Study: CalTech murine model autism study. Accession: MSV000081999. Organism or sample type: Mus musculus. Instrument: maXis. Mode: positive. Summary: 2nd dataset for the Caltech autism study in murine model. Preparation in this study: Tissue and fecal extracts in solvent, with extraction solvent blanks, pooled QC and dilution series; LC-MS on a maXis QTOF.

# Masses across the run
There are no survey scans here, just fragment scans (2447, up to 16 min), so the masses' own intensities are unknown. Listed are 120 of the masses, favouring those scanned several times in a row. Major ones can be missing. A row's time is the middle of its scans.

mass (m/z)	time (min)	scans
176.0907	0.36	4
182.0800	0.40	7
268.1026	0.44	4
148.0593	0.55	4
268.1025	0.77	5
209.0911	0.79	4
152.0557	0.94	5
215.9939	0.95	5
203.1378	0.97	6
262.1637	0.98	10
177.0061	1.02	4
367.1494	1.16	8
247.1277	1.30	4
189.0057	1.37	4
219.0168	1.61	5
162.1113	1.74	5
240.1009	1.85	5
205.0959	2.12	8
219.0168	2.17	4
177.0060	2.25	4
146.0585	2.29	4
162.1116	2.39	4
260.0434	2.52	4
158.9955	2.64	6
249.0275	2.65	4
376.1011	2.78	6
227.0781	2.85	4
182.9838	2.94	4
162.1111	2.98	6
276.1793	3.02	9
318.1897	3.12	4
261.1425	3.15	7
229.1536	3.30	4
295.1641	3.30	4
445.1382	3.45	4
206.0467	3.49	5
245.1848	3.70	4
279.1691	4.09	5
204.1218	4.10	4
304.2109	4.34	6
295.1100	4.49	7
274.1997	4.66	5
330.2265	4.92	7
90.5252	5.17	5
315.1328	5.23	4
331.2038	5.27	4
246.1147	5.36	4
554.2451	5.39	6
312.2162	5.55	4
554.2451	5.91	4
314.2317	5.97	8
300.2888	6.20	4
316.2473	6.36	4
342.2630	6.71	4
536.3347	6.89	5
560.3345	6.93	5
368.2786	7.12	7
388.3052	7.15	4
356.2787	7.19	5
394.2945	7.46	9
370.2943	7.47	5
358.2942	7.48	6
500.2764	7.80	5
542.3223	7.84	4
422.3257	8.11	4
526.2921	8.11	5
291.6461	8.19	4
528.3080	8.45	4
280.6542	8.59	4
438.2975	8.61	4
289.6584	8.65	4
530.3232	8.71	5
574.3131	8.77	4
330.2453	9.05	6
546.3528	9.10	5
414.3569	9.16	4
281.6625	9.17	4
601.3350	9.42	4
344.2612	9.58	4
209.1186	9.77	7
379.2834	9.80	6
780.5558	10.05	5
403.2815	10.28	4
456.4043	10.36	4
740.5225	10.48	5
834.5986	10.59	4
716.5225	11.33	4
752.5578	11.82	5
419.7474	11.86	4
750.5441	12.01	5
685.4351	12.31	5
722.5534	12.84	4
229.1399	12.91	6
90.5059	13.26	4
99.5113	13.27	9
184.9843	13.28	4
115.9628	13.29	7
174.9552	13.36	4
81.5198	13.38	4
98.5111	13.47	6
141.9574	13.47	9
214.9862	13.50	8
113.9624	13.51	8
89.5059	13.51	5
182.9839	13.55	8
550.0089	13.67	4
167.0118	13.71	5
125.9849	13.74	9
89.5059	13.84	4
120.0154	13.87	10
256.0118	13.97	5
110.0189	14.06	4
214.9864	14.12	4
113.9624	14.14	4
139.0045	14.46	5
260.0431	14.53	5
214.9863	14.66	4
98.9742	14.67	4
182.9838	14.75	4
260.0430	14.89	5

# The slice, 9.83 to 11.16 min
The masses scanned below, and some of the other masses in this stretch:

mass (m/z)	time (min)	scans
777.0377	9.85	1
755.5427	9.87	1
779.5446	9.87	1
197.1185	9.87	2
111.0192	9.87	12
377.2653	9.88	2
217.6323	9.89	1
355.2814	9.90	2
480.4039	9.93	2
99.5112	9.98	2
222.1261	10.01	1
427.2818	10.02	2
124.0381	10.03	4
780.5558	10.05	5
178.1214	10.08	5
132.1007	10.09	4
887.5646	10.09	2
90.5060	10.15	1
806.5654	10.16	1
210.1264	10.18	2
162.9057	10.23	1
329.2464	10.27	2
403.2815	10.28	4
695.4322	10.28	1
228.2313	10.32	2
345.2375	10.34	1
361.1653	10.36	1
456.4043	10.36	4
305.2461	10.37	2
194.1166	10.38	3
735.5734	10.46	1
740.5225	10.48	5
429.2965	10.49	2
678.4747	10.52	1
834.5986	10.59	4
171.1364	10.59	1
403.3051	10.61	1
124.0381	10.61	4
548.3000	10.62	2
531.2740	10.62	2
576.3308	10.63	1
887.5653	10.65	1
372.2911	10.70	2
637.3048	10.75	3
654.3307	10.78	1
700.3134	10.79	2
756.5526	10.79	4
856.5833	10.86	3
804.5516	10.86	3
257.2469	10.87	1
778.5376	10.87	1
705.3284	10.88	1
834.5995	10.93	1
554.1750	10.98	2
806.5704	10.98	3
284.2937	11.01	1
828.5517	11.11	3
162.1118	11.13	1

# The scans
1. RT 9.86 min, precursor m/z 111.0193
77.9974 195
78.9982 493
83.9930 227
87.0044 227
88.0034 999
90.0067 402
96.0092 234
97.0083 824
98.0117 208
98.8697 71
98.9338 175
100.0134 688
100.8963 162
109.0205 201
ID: Tentative composition C2H8O3P+. A better scan would help confirm this. Some main peaks are unassigned, so the spectrum may be mixed.

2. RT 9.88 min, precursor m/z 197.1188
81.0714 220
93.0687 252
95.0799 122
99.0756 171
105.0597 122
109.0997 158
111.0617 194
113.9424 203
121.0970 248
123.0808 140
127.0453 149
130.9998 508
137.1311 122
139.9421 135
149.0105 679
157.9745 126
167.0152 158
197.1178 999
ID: By mass alone: 123.0808 C8H11O+.

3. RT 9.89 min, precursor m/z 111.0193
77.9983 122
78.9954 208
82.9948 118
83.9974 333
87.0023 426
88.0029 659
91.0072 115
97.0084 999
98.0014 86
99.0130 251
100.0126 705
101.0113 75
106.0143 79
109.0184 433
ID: Tentative composition C2H8O3P+. A better scan would help confirm this. Some main peaks are unassigned, so the spectrum may be mixed.

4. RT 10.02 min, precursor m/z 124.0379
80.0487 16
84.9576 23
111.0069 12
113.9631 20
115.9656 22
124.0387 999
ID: Tentative composition C6H6NO2+. A better scan would help confirm this.

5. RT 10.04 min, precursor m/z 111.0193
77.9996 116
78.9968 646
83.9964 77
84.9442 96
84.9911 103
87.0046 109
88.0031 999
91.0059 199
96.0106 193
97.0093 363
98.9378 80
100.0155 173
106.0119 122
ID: Tentative composition C2H8O3P+. A better scan would help confirm this. Some main peaks are unassigned, so the spectrum may be mixed.

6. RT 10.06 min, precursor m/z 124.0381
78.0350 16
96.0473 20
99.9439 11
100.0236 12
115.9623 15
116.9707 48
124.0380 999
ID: Tentative composition C6H6NO2+. A better scan would help confirm this.

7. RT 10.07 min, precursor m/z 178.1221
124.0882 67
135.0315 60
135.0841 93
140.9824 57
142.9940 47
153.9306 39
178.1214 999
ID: Tentative composition C11H16NO+.

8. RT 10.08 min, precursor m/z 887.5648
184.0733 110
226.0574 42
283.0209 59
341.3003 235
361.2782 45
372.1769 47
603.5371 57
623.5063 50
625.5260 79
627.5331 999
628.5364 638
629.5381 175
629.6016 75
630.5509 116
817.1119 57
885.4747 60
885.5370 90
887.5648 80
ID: Probably PI 38:4, C47H83O13P, as [M+H]+. Confidence 0.76.
Assigned peaks: m/z 887.5648 C47H84O13P+ (precursor) | m/z 627.5331 C41H71O4+ | m/z 623.5063 C34H71O9+ | m/z 341.3003 C21H41O3+

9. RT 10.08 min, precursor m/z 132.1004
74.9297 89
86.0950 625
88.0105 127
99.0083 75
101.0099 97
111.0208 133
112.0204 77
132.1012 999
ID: Likely formula C6H13NO2 ([M+H]+, ion C6H14NO2+). A better scan would help confirm this. Confidence 0.78.
Assigned peaks: m/z 132.1012 C6H14NO2+ (precursor) | m/z 86.0950 C5H12N+ (loss of CH2O2)
Possible structures for C6H13NO2 [M+H]+ (probability): Leucine, CC(C)CC(N)C(=O)O 0.45 | Isoleucine, CCC(C)C(N)C(=O)O 0.06 | none of these 0.49

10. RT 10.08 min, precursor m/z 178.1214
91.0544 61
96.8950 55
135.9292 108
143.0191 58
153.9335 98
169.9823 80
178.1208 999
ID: Ion formula C11H16NO+; adduct and structure open. A better scan would help confirm this.

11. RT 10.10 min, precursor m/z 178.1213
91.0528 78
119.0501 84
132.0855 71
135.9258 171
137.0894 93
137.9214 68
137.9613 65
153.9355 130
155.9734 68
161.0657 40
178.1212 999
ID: Tentative composition C11H16NO+. A better scan would help confirm this.

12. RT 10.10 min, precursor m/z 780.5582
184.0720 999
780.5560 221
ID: Likely formula C44H78NO8P ([M+H]+, ion C44H79NO8P+). Confidence 0.84. Class: Glycerophospholipids. A better scan would help confirm this.
Assigned peaks: m/z 184.0720 C5H15NO4P+

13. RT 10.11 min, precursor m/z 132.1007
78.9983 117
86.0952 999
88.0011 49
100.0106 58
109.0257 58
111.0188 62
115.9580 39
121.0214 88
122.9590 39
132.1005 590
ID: Likely formula C6H13NO2 ([M+H]+, ion C6H14NO2+). A better scan would help confirm this. Confidence 0.74.
Assigned peaks: m/z 132.1005 C6H14NO2+ (precursor) | m/z 86.0952 C5H12N+ (loss of CH2O2)
Possible structures for C6H13NO2 [M+H]+ (probability): Leucine, CC(C)CC(N)C(=O)O 0.45 | Isoleucine, CCC(C)C(N)C(=O)O 0.06 | none of these 0.49

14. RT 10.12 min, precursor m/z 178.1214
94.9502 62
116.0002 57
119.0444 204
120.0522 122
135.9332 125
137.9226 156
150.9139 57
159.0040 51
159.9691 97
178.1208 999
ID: Tentative composition C11H16NO+. A better scan would help confirm this.

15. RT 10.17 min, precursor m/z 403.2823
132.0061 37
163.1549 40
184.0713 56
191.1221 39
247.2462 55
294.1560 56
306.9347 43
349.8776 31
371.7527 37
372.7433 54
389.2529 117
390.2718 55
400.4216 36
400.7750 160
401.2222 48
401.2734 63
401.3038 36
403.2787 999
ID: By mass alone: 163.1549 C6H19N4O+.

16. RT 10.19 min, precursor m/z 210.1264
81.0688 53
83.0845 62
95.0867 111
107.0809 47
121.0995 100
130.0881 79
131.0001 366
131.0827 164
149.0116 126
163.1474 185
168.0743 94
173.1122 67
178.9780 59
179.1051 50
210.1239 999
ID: Unassigned.

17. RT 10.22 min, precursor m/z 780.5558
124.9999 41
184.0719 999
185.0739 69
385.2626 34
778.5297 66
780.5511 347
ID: Likely formula C44H78NO8P ([M+H]+, ion C44H79NO8P+). Confidence 0.81. Class: Glycerophospholipids.
Assigned peaks: m/z 780.5511 C44H79NO8P+ (precursor) | m/z 184.0719 C5H15NO4P+ | m/z 124.9999 C2H6O4P+

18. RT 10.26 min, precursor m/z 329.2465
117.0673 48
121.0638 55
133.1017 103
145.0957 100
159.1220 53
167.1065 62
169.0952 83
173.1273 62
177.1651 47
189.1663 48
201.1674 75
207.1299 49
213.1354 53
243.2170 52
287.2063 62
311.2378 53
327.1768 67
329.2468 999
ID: Ion formula C22H33O2+; adduct and structure open.

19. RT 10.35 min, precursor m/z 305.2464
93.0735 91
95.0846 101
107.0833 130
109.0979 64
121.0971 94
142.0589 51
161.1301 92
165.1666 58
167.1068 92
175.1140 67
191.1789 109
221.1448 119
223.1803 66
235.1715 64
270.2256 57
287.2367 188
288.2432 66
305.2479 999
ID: Ion formula C20H33O2+; adduct and structure open.

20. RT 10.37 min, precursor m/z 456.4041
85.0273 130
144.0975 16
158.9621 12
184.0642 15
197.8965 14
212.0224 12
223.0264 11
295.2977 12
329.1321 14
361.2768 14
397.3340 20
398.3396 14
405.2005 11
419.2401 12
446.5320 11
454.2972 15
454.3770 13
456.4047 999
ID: Ion formula C27H54NO4+; adduct and structure open.

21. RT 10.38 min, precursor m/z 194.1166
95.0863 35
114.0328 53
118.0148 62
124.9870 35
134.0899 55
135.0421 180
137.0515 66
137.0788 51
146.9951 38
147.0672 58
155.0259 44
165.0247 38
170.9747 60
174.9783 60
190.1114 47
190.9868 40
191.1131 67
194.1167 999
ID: Likely formula C11H15NO2 ([M+H]+, ion C11H16NO2+).

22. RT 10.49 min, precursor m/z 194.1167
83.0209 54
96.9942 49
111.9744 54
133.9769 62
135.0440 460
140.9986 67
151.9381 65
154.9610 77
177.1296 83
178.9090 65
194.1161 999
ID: Tentative composition C11H16NO2+.

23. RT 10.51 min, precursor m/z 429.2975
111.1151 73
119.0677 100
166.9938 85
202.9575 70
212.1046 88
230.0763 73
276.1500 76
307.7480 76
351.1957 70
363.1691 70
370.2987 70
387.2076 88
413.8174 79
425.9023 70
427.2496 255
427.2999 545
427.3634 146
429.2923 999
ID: By mass alone: 111.1151 C8H15+.

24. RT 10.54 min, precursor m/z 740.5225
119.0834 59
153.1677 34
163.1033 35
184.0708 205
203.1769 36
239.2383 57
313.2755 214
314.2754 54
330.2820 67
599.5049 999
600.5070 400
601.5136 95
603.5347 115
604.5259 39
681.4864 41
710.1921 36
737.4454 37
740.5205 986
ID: Ion formula C41H75NO8P+; adduct and structure open.

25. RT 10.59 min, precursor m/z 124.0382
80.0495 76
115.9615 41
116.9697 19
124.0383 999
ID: Tentative composition C6H6NO2+. Confidence 0.54.
Assigned peaks: m/z 124.0383 C6H6NO2+ (precursor) | m/z 80.0495 C5H6N+ (loss of CO2)
Possible structures for C6H5NO2 [M+H]+ (probability): nicotinic acid, O=C(O)c1cccnc1 0.44 | none of these 0.56

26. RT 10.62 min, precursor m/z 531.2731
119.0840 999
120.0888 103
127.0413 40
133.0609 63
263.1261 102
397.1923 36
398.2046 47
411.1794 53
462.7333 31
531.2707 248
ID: Tentative composition C33H39O6+. This ion alone may not settle the call. Confidence 0.87.
Assigned peaks: m/z 531.2707 C33H39O6+ (precursor) | m/z 411.1794 C24H27O6+ | m/z 263.1261 C15H19O4+ | m/z 119.0840 C9H11+

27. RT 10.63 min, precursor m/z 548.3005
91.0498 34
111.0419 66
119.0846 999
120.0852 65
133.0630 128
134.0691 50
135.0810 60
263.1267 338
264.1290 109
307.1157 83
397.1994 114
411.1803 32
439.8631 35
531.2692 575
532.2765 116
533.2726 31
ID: Likely formula C33H38O6 ([M+NH4]+, ion C33H42NO6+). Confidence 0.85.
Assigned peaks: m/z 531.2692 C33H39O6+ (loss of NH3) | m/z 397.1994 C24H29O5+ | m/z 307.1157 C16H19O6+ | m/z 263.1267 C15H19O4+ | m/z 133.0630 C9H9O+ | m/z 119.0846 C9H11+

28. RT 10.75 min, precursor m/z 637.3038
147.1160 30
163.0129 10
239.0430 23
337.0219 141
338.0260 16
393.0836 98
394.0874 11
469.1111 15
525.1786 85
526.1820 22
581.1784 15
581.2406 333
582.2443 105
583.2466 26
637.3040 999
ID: Tentative composition C33H51O8P2+. Confidence 0.58.
Assigned peaks: m/z 637.3040 C33H51O8P2+ (precursor) | m/z 581.2406 C29H43O8P2+ (loss of C4H8) | m/z 525.1786 C25H35O8P2+ | m/z 469.1111 C21H27O8P2+ | m/z 393.0836 C15H23O8P2+ | m/z 239.0430 C4H17O7P2+ | m/z 147.1160 C11H15+
Possible structures for C33H50O8P2 [M+H]+ (probability): CC(C)(C)c1ccc(OP2(=O)OCC3(CO2)COP(=O)(Oc2ccc(C(C)(C)C)cc2C(C)(C)C)OC3)c(C(C)(C)C)c1 0.29 | none of these 0.71

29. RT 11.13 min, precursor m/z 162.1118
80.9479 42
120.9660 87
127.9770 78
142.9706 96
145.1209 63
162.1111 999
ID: Tentative composition C7H16NO3+.

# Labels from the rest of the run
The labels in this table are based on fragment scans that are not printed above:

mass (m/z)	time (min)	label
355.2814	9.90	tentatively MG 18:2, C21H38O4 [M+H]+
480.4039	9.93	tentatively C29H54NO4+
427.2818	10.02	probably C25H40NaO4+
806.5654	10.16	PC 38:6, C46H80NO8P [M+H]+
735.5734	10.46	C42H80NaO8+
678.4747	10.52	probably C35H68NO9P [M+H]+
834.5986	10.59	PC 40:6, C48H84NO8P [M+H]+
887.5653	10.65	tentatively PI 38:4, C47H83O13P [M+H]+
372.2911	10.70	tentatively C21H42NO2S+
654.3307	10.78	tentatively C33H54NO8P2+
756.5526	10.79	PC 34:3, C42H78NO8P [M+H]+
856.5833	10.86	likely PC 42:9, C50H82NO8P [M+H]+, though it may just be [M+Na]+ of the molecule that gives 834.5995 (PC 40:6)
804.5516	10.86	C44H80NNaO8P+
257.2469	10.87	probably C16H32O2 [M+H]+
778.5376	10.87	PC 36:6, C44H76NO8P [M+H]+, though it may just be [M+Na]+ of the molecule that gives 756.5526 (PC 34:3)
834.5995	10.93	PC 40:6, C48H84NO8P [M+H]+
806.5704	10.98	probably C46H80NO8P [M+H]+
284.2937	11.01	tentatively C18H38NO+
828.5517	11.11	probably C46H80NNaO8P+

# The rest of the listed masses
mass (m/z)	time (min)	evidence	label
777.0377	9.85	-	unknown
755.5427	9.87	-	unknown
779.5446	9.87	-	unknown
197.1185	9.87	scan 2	unknown
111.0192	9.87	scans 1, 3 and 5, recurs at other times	tentatively C2H8O3P+ (the spectrum may be mixed) (perhaps background, or a peak's tail)
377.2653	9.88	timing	probably [M+Na]+ of the molecule that gives 355.2814 (tentatively MG 18:2)
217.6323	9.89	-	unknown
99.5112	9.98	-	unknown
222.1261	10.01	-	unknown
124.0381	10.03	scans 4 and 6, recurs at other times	tentatively C6H6NO2+ (perhaps background, or a peak's tail)
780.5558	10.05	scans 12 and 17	probably C44H78NO8P [M+H]+
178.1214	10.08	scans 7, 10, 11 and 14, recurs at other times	tentatively C11H16NO+ (perhaps background, or a peak's tail)
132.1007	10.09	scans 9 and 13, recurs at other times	probably C6H13NO2 [M+H]+ (perhaps background, or a peak's tail)
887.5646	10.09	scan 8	likely PI 38:4, C47H83O13P [M+H]+
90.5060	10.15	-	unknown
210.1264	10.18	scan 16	unknown
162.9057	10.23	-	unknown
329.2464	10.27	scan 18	probably C22H33O2+
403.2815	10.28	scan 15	unknown
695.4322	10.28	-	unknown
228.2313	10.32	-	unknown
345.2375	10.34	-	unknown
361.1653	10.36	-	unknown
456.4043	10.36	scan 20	probably C27H54NO4+
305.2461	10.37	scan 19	probably C20H33O2+
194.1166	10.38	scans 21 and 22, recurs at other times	probably C11H15NO2 [M+H]+ (perhaps background, or a peak's tail)
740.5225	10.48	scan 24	probably C41H75NO8P+
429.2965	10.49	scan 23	unknown
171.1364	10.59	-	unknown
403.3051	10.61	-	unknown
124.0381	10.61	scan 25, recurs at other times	tentatively C6H6NO2+ (perhaps background, or a peak's tail)
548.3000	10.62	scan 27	probably C33H38O6 [M+NH4]+
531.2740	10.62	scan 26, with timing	probably [M+H]+ of the molecule that gives 548.3000 (C33H38O6)
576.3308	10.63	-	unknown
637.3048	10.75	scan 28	tentatively C33H51O8P2+
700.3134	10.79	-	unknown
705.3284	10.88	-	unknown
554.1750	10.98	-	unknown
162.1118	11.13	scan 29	tentatively C7H16NO3+

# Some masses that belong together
- At 9.90 min, 2 masses probably come from one molecule, tentatively MG 18:2 (C21H38O4): 355.2814 [M+H]+ and 377.2653 [M+Na]+.
- At 10.62 min, 2 masses probably come from one molecule, C33H38O6: 548.3000 [M+NH4]+ and 531.2740 [M+H]+.